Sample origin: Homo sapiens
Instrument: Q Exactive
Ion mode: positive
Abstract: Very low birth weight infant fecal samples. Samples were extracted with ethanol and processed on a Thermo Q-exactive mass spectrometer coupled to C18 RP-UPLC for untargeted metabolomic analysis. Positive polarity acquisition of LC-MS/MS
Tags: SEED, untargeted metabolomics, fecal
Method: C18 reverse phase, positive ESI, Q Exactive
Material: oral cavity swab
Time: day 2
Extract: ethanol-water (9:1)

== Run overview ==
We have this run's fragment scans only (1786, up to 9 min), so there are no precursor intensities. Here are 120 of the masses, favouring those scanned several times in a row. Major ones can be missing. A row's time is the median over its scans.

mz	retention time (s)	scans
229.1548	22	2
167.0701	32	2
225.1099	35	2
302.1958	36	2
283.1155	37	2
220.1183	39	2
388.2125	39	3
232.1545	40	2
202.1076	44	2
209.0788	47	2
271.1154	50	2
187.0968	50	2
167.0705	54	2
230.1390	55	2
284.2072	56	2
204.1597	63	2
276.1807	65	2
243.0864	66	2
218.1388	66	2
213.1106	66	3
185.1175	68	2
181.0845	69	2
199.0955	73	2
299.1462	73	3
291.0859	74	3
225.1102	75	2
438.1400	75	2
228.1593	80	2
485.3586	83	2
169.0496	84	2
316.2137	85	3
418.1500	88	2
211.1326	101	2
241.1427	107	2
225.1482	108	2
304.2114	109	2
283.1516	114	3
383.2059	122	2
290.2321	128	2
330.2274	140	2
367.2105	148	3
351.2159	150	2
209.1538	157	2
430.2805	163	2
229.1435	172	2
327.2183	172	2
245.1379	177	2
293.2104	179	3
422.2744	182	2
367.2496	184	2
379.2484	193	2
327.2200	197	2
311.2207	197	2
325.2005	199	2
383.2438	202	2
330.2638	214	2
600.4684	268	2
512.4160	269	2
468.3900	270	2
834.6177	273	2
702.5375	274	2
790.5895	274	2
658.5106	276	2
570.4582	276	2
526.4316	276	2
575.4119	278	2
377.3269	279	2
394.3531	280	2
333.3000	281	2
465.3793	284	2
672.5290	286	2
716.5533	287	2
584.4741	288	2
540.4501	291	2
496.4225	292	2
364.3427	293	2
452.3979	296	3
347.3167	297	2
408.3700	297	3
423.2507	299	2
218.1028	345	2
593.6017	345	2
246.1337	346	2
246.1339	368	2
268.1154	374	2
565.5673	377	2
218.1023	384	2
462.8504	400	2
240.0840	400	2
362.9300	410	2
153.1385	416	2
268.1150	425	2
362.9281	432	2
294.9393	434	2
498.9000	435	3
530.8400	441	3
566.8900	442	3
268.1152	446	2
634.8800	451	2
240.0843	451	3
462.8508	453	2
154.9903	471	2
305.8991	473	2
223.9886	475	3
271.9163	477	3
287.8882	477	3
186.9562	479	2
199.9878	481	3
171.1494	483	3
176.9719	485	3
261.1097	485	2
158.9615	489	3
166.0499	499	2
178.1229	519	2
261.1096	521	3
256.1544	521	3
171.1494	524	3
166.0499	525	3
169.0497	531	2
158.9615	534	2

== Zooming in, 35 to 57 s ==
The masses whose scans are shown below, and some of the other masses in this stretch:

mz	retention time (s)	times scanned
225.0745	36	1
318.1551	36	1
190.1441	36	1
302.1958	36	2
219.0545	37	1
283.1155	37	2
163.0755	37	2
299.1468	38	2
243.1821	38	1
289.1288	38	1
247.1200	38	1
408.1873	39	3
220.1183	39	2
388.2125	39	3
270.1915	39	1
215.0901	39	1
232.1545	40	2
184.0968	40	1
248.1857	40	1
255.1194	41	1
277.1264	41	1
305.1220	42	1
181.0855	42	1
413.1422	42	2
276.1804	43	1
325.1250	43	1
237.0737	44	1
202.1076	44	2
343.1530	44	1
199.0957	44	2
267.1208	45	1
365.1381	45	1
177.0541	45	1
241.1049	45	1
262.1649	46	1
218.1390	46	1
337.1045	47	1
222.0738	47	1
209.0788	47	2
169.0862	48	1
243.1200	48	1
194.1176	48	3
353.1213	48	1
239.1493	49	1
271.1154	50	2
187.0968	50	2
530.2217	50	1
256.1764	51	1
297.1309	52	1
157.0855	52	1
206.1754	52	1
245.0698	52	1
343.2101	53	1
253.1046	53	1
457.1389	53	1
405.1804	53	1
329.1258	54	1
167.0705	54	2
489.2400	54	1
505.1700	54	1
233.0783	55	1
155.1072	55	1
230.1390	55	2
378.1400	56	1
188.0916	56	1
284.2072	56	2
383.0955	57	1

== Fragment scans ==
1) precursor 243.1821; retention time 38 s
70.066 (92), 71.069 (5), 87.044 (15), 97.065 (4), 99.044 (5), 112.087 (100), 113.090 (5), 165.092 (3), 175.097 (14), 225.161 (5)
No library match. Tentative formulas, best first: C11H23N4O2+ 0.10. Low-mass fragments fit 70.066 C4H8N+. Possible markers: 70.066 (proline immonium).

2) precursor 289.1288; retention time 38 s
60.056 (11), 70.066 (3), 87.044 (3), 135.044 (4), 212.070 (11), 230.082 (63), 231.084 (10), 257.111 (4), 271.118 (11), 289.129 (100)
C14H17N4O3+; most likely C14H16N4O3 as [M+H]+. No structure assigned. A better scan would help confirm this.
Possible structures for C14H16N4O3 [M+H]+ (probability): Piromidic acid, CCn1cc(C(=O)O)c(=O)c2cnc(N3CCCC3)nc21, p=0.25; not listed, p=0.75
Fragment ions: 70.066 = C4H8N+; 87.044 = C4H7O2+; 135.044 = C8H7O2+ (loss of C6H10N4O); 212.070 = C13H10NO2+ (loss of CH7N3O); 230.082 = C13H12NO3+ (loss of CH5N3); 271.118 = C14H15N4O2+ (loss of H2O); 289.129 = precursor

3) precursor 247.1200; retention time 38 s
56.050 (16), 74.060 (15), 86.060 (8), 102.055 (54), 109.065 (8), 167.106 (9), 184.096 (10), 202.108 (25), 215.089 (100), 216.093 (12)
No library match. No confident formula. Low-mass fragments fit 102.055 C4H8NO2+, 86.060 C4H8NO+, 74.060 C3H8NO+, 56.050 C3H6N+.

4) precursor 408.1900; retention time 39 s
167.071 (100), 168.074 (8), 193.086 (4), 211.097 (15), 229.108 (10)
Tentatively COc1cc(CC(O)CO)cc(OC)c1OC1OC(CO)C(O)C(O)C1O or a related isomer (C17H26O10, [M+NH4]+).
Fragment ions: 167.071 = C9H11O3+; 211.097 = C11H15O4+ (loss of C6H15NO6); 229.108 = C11H17O5+ (loss of C6H13NO5)

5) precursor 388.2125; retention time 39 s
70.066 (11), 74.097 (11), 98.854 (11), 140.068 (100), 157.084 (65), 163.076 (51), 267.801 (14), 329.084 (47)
Tentative composition C22H30NO5+. A better scan would help confirm this. Some main peaks are unassigned, so the spectrum may be mixed.

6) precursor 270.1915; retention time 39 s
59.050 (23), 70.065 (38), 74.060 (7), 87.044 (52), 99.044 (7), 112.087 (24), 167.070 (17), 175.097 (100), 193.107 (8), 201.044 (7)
Tentative composition C11H28NO6+.
Fragment ions: 59.050 = C3H7O+; 87.044 = C4H7O2+; 99.044 = C5H7O2+; 175.097 = C8H15O4+; 193.107 = C8H17O5+

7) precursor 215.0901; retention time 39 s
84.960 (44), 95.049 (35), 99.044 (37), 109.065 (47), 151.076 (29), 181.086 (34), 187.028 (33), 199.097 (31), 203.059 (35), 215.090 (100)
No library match. No confident formula.

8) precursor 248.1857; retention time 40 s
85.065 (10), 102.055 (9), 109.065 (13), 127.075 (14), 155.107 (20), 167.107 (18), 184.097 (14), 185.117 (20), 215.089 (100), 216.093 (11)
C12H26NO4+; most likely C12H22O4 as [M+NH4]+. No structure assigned.

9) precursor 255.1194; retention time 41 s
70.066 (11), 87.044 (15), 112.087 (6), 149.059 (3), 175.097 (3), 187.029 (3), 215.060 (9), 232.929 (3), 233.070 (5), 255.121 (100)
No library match. No confident formula. Low-mass fragments fit 87.044 C4H7O2+.

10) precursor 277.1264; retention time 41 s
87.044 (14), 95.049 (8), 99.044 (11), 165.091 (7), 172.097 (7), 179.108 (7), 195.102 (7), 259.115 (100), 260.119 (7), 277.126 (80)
C10H22NaO7+; most likely C10H22O7 as [M+Na]+. No structure assigned. A better scan would help confirm this.
Fragment ions: 87.044 = C4H7O2+; 95.049 = C6H7O+; 99.044 = C5H7O2+; 259.115 = C10H20NaO6+ (loss of H2O); 277.126 = precursor

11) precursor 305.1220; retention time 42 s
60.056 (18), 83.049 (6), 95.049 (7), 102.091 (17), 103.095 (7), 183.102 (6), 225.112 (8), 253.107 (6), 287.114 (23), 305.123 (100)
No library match. No confident formula.

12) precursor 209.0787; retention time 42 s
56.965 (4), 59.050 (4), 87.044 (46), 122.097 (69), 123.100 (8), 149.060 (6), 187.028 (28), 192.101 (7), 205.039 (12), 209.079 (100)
Composition C9H14NaO4+; not identified further. This ion alone may not settle the call.

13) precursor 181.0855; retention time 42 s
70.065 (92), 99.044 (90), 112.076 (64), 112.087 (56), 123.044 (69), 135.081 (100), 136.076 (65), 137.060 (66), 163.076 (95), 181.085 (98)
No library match. No confident formula. Neutral losses: H2O to 163.076, CH2O2 to 135.081. Low-mass fragments fit 70.065 C4H8N+. Possible markers: 70.065 (proline immonium).

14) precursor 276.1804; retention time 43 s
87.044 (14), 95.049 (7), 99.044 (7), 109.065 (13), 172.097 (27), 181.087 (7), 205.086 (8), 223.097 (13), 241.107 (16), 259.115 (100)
Tentative composition C13H26NO5+. This spectrum alone may not be enough to confirm it.

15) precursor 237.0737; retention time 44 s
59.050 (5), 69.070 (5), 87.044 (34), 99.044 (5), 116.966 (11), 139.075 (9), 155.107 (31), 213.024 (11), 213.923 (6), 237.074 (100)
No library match. No confident formula. Low-mass fragments fit 87.044 C4H7O2+, 69.070 C5H9+, 59.050 C3H7O+.

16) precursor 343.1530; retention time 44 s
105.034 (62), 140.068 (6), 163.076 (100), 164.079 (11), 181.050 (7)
Tentatively Di(propylene glycol) dibenzoate, CC(COCC(C)OC(=O)c1ccccc1)OC(=O)c1ccccc1 (C20H22O5, [M+H]+). Class: Benzene and substituted derivatives.
Possible structures for C20H22O5 [M+H]+ (probability): Di(propylene glycol) dibenzoate, CC(COCC(C)OC(=O)c1ccccc1)OC(=O)c1ccccc1, p=0.61; 2-(2-benzoyloxypropoxy)propyl benzoate, CC(COC(=O)c1ccccc1)OCC(C)OC(=O)c1ccccc1, p=0.11; 3-(3-benzoyloxypropoxy)propyl benzoate, O=C(OCCCOCCCOC(=O)c1ccccc1)c1ccccc1, p=0.10; 2-(1-benzoyloxypropan-2-yloxy)propyl benzoate, CC(COC(=O)c1ccccc1)OC(C)COC(=O)c1ccccc1, p=0.09; not listed, p=0.09
Fragment ions: 105.034 = C7H5O+; 163.076 = C10H11O2+ (loss of C10H12O3); 181.050 = C9H9O4+ (loss of C11H14O)

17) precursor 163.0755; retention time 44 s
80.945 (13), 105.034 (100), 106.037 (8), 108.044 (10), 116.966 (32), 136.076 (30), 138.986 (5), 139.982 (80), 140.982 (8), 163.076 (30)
Composition C10H11O2+; not identified further. May be an in-source fragment. Some main peaks are unassigned, so the spectrum may be mixed.

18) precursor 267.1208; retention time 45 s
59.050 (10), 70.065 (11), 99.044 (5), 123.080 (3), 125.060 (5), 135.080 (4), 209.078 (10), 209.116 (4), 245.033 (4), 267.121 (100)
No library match. No confident formula. Neutral losses: C5H8O4 to 135.080. Low-mass fragments fit 70.065 C4H8N+, 59.050 C3H7O+. Possible markers: 70.065 (proline immonium).

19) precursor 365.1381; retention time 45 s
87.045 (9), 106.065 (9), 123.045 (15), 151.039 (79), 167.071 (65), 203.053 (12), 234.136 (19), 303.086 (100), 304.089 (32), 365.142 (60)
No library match. No confident formula. Low-mass fragments fit 123.045 C7H7O2+, 106.065 C7H8N+, 87.045 C4H7O2+.

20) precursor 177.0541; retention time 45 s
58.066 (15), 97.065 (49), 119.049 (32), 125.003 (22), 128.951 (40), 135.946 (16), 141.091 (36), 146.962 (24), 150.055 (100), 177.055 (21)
Likely calcium adduct ion: CaC4H13N2O3+.

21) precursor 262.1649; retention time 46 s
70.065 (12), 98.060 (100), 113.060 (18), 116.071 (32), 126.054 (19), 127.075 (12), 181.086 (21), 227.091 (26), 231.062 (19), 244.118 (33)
Tentative composition C12H24NO5+.
Possible structures for C12H23NO5 [M+H]+ (probability): tert-butyl 3-hydroxy-4,4-dimethoxypiperidine-1-carboxylate, COC1(OC)CCN(C(=O)OC(C)(C)C)CC1O, p=0.09; CCOC(=O)CC(O)CCNC(=O)OC(C)(C)C, p=0.04; not listed, p=0.87
Fragment ions: 70.065 = C4H8N+ (loss of C8H16O5); 98.060 = C5H8NO+ (loss of C7H16O4); 113.060 = C6H9O2+ (loss of C6H15NO3); 116.071 = C5H10NO2+ (loss of C7H14O3); 126.054 = C6H8NO2+; 127.075 = C7H11O2+ (loss of C5H13NO3); 181.086 = C10H13O3+

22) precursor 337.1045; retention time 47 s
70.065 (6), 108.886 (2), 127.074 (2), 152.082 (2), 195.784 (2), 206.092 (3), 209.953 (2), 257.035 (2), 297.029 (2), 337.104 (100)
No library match. No confident formula. Low-mass fragments fit 70.065 C4H8N+. Possible markers: 70.065 (proline immonium).

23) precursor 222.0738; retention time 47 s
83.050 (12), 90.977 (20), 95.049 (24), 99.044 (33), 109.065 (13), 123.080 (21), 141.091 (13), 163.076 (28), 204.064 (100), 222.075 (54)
C9H13NNaO4+; most likely C9H13NO4 as [M+Na]+. No structure assigned. A better scan would help confirm this.
Fragment ions: 83.050 = C5H7O+ (loss of C4H6NNaO3); 95.049 = C6H7O+ (loss of C3H6NNaO3); 99.044 = C5H7O2+ (loss of C4H6NNaO2); 109.065 = C7H9O+ (loss of C2H4NNaO3); 123.080 = C8H11O+ (loss of CH2NNaO3); 141.091 = C8H13O2+ (loss of CNNaO2); 204.064 = C9H11NNaO3+ (loss of H2O); 222.075 = precursor

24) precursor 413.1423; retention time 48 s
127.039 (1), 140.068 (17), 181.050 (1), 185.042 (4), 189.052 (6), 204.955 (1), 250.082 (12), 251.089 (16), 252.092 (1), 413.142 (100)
Comes out with scan 4, and together they fit one molecule, C17H26O10, as [M+NH4]+ there and [M+Na]+ here. The ion is then C17H26NaO10+.
Possible structures for C17H26O10 [M+Na]+ (probability): COc1cc(CC(O)CO)cc(OC)c1OC1OC(CO)C(O)C(O)C1O, p=0.48; not listed, p=0.52
Fragment ions: 127.039 = C6H7O3+; 181.050 = C9H9O4+; 185.042 = C6H10NaO5+; 189.052 = C9H10NaO3+; 250.082 = C11H15NaO5+•; 251.089 = C11H16NaO5+ (loss of C6H10O5); 413.142 = precursor

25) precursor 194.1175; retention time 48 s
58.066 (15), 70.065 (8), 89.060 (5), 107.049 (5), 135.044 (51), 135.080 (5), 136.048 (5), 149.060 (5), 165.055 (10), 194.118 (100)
C11H16NO2+; most likely C11H15NO2 as [M+H]+. No structure assigned.
Fragment ions: 58.066 = C3H8N+ (loss of C8H8O2); 70.065 = C4H8N+ (loss of C7H8O2); 107.049 = C7H7O+ (loss of C4H9NO); 135.044 = C8H7O2+ (loss of C3H9N); 135.080 = C9H11O+ (loss of C2H5NO); 149.060 = C9H9O2+ (loss of C2H7N); 194.118 = precursor

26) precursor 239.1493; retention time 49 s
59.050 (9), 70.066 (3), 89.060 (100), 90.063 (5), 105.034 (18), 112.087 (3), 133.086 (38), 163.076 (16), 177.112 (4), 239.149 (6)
[M+H]+ of C10H22O6; probably pentaethylene glycol, OCCOCCOCCOCCOCCO or a near isomer. Class: Organooxygen compounds.
Possible structures for C10H22O6 [M+H]+ (probability): pentaethylene glycol, OCCOCCOCCOCCOCCO, p=0.45; not listed, p=0.55
Fragment ions: 59.050 = C3H7O+ (loss of C7H16O5); 89.060 = C4H9O2+ (loss of C6H14O4); 105.034 = C7H5O+; 133.086 = C6H13O3+ (loss of C4H10O3); 239.149 = precursor

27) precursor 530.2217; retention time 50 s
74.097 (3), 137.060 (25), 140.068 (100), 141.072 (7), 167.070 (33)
Composition C24H36NO12+; not identified further. A better scan would help confirm this. Some main peaks are unassigned, so the spectrum may be mixed.

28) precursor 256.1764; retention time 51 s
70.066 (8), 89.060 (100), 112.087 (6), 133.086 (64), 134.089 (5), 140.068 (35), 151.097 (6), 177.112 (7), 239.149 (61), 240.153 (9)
Elutes with scan 26, and the two masses fit one molecule, C10H22O6, as [M+H]+ there and [M+NH4]+ here. [M+NH4]+ of C10H22O6, probably pentaethylene glycol, OCCOCCOCCOCCOCCO. Class: Organooxygen compounds.
Possible structures for C10H22O6 [M+NH4]+ (probability): pentaethylene glycol, OCCOCCOCCOCCOCCO, p=0.81; not listed, p=0.19
Fragment ions: 89.060 = C4H9O2+ (piece *CCOCCO); 133.086 = C6H13O3+ (piece *CCOCCOCCO); 151.097 = C6H15O4+ (piece *OCCOCCOCCO); 177.112 = C8H17O4+ (piece *CCOCCOCCOCCO); 239.149 = C10H23O6+ (loss of NH3)

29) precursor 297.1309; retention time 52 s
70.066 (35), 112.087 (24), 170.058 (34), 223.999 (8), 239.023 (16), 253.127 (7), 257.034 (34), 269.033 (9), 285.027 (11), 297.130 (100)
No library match. No confident formula. Low-mass fragments fit 70.066 C4H8N+. Possible markers: 70.066 (proline immonium).

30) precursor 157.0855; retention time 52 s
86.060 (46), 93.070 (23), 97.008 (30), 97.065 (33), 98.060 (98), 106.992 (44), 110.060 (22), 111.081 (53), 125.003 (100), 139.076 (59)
Tentative composition C8H13O3+. Some main peaks are unassigned, so the spectrum may be mixed.

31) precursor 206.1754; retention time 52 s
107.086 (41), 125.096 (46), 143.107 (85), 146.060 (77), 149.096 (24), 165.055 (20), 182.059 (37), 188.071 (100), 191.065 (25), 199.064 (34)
C10H24NO3+; most likely C10H20O3 as [M+NH4]+. No structure assigned. Some main peaks are unassigned, so the spectrum may be mixed.

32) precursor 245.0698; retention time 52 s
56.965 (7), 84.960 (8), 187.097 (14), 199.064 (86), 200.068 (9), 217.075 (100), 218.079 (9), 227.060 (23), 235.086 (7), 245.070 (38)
Likely metal adduct ion.

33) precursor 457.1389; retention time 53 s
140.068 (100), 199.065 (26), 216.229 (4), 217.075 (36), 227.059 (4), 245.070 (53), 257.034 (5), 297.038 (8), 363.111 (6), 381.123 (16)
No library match. Tentative formulas, best first: C18H25N4O8S+ 0.08.

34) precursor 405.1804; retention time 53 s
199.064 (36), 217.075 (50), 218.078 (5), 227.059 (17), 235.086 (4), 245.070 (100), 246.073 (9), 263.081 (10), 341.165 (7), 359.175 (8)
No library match. Tentative formulas, best first: C16H29N4O6S+ 0.12.

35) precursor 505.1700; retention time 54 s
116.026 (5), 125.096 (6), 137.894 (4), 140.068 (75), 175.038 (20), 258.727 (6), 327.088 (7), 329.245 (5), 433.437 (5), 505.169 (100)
Composition C23H30NaO11+; not identified further. A better scan would help confirm this.

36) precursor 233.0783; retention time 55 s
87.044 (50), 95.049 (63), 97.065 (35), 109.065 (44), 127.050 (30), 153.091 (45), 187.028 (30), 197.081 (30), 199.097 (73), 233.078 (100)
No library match. No confident formula. Low-mass fragments fit 87.044 C4H7O2+.

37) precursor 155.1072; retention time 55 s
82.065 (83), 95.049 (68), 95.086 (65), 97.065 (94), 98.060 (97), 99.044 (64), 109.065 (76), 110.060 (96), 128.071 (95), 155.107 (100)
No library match. No confident formula. Neutral losses: C2H6O to 109.065, C4H8 to 99.044, C2H4O2 to 95.086. Low-mass fragments fit 95.086 C7H11+, 82.065 C5H8N+.

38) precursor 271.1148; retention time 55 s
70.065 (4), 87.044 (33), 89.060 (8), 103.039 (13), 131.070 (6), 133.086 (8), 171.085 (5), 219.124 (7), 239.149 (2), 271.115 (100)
Likely magnesium adduct ion: MgC13H20O3Na+.

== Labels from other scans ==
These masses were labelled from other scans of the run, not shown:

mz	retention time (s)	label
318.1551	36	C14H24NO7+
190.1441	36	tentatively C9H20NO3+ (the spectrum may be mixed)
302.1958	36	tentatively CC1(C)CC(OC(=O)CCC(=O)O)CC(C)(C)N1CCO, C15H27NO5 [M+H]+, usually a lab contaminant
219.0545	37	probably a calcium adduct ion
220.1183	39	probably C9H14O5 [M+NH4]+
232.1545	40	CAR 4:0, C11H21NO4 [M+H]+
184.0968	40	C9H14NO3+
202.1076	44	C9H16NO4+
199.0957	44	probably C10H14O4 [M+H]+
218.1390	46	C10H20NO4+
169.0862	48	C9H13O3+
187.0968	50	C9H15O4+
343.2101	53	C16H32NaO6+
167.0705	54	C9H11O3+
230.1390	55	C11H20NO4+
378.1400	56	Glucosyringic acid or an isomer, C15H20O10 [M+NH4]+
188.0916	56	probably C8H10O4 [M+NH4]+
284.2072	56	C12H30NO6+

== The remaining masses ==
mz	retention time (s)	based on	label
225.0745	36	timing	probably [M+Na]+ of the molecule that gives 220.1183 (C9H14O5)
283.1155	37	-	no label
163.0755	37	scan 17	probably C10H11O2+ (the spectrum may be mixed)
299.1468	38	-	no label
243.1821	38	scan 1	no label
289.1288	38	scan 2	probably C14H16N4O3 [M+H]+
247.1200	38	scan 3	no label
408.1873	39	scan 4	tentatively COc1cc(CC(O)CO)cc(OC)c1OC1OC(CO)C(O)C(O)C1O or an isomer, C17H26O10 [M+NH4]+
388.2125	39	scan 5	tentatively C22H30NO5+ (the spectrum may be mixed)
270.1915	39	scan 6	tentatively C11H28NO6+
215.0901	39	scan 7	no label
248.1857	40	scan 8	probably C12H22O4 [M+NH4]+
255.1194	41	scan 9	no label
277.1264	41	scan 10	probably C10H22O7 [M+Na]+
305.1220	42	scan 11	no label
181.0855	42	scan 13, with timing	probably [M+H-H2O]+ of the molecule that gives 199.0957 (C10H14O4)
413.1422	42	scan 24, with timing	probably [M+Na]+ of the molecule that gives 408.1873 (tentatively COc1cc(CC(O)CO)cc(OC)c1OC1OC(CO)C(O)C(O)C1O or an isomer)
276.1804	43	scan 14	tentatively C13H26NO5+
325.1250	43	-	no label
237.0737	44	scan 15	no label
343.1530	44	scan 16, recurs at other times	tentatively Di(propylene glycol) dibenzoate, C20H22O5 [M+H]+, usually a lab contaminant (perhaps background, or a peak's tail)
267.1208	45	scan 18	no label
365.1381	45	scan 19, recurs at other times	no label (perhaps background, or a peak's tail)
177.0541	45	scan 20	probably a calcium adduct ion
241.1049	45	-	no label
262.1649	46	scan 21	tentatively C12H24NO5+
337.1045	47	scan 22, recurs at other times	no label (perhaps background, or a peak's tail)
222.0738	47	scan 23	probably C9H13NO4 [M+Na]+
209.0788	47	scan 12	probably C9H14NaO4+
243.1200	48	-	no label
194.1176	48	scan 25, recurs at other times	probably C11H15NO2 [M+H]+ (perhaps background, or a peak's tail)
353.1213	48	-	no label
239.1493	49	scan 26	likely pentaethylene glycol or an isomer, C10H22O6 [M+H]+, usually a lab contaminant
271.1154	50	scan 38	probably a magnesium adduct ion
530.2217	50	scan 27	probably C24H36NO12+ (the spectrum may be mixed)
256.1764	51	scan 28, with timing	probably [M+NH4]+ of the molecule that gives 239.1493 (likely pentaethylene glycol or an isomer), usually a lab contaminant
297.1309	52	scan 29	no label
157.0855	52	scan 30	tentatively C8H13O3+ (the spectrum may be mixed)
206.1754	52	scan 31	probably C10H20O3 [M+NH4]+ (the spectrum may be mixed)
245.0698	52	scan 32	probably a metal adduct ion
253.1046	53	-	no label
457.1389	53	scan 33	no label
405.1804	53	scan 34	no label
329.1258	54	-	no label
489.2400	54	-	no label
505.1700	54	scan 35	probably C23H30NaO11+
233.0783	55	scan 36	no label
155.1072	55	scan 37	no label
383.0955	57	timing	probably [M+Na]+ of the molecule that gives 378.1400 (Glucosyringic acid or an isomer)

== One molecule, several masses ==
- At 39 s, 2 masses probably come from one molecule, tentatively COc1cc(CC(O)CO)cc(OC)c1OC1OC(CO)C(O)C(O)C1O or an isomer (C17H26O10): 408.1873 [M+NH4]+ and 413.1422 [M+Na]+.
- At 39 s, 2 masses probably come from one molecule, C9H14O5: 220.1183 [M+NH4]+ and 225.0745 [M+Na]+.
- At 44 s, 2 masses probably come from one molecule, C10H14O4: 199.0957 [M+H]+ and 181.0855 [M+H-H2O]+.
- At 49 s, 2 masses probably come from one molecule, likely pentaethylene glycol or an isomer (C10H22O6), usually a lab contaminant: 239.1493 [M+H]+ and 256.1764 [M+NH4]+.
- At 56 s, 2 masses probably come from one molecule, Glucosyringic acid or an isomer (C15H20O10): 378.1400 [M+NH4]+ and 383.0955 [M+Na]+.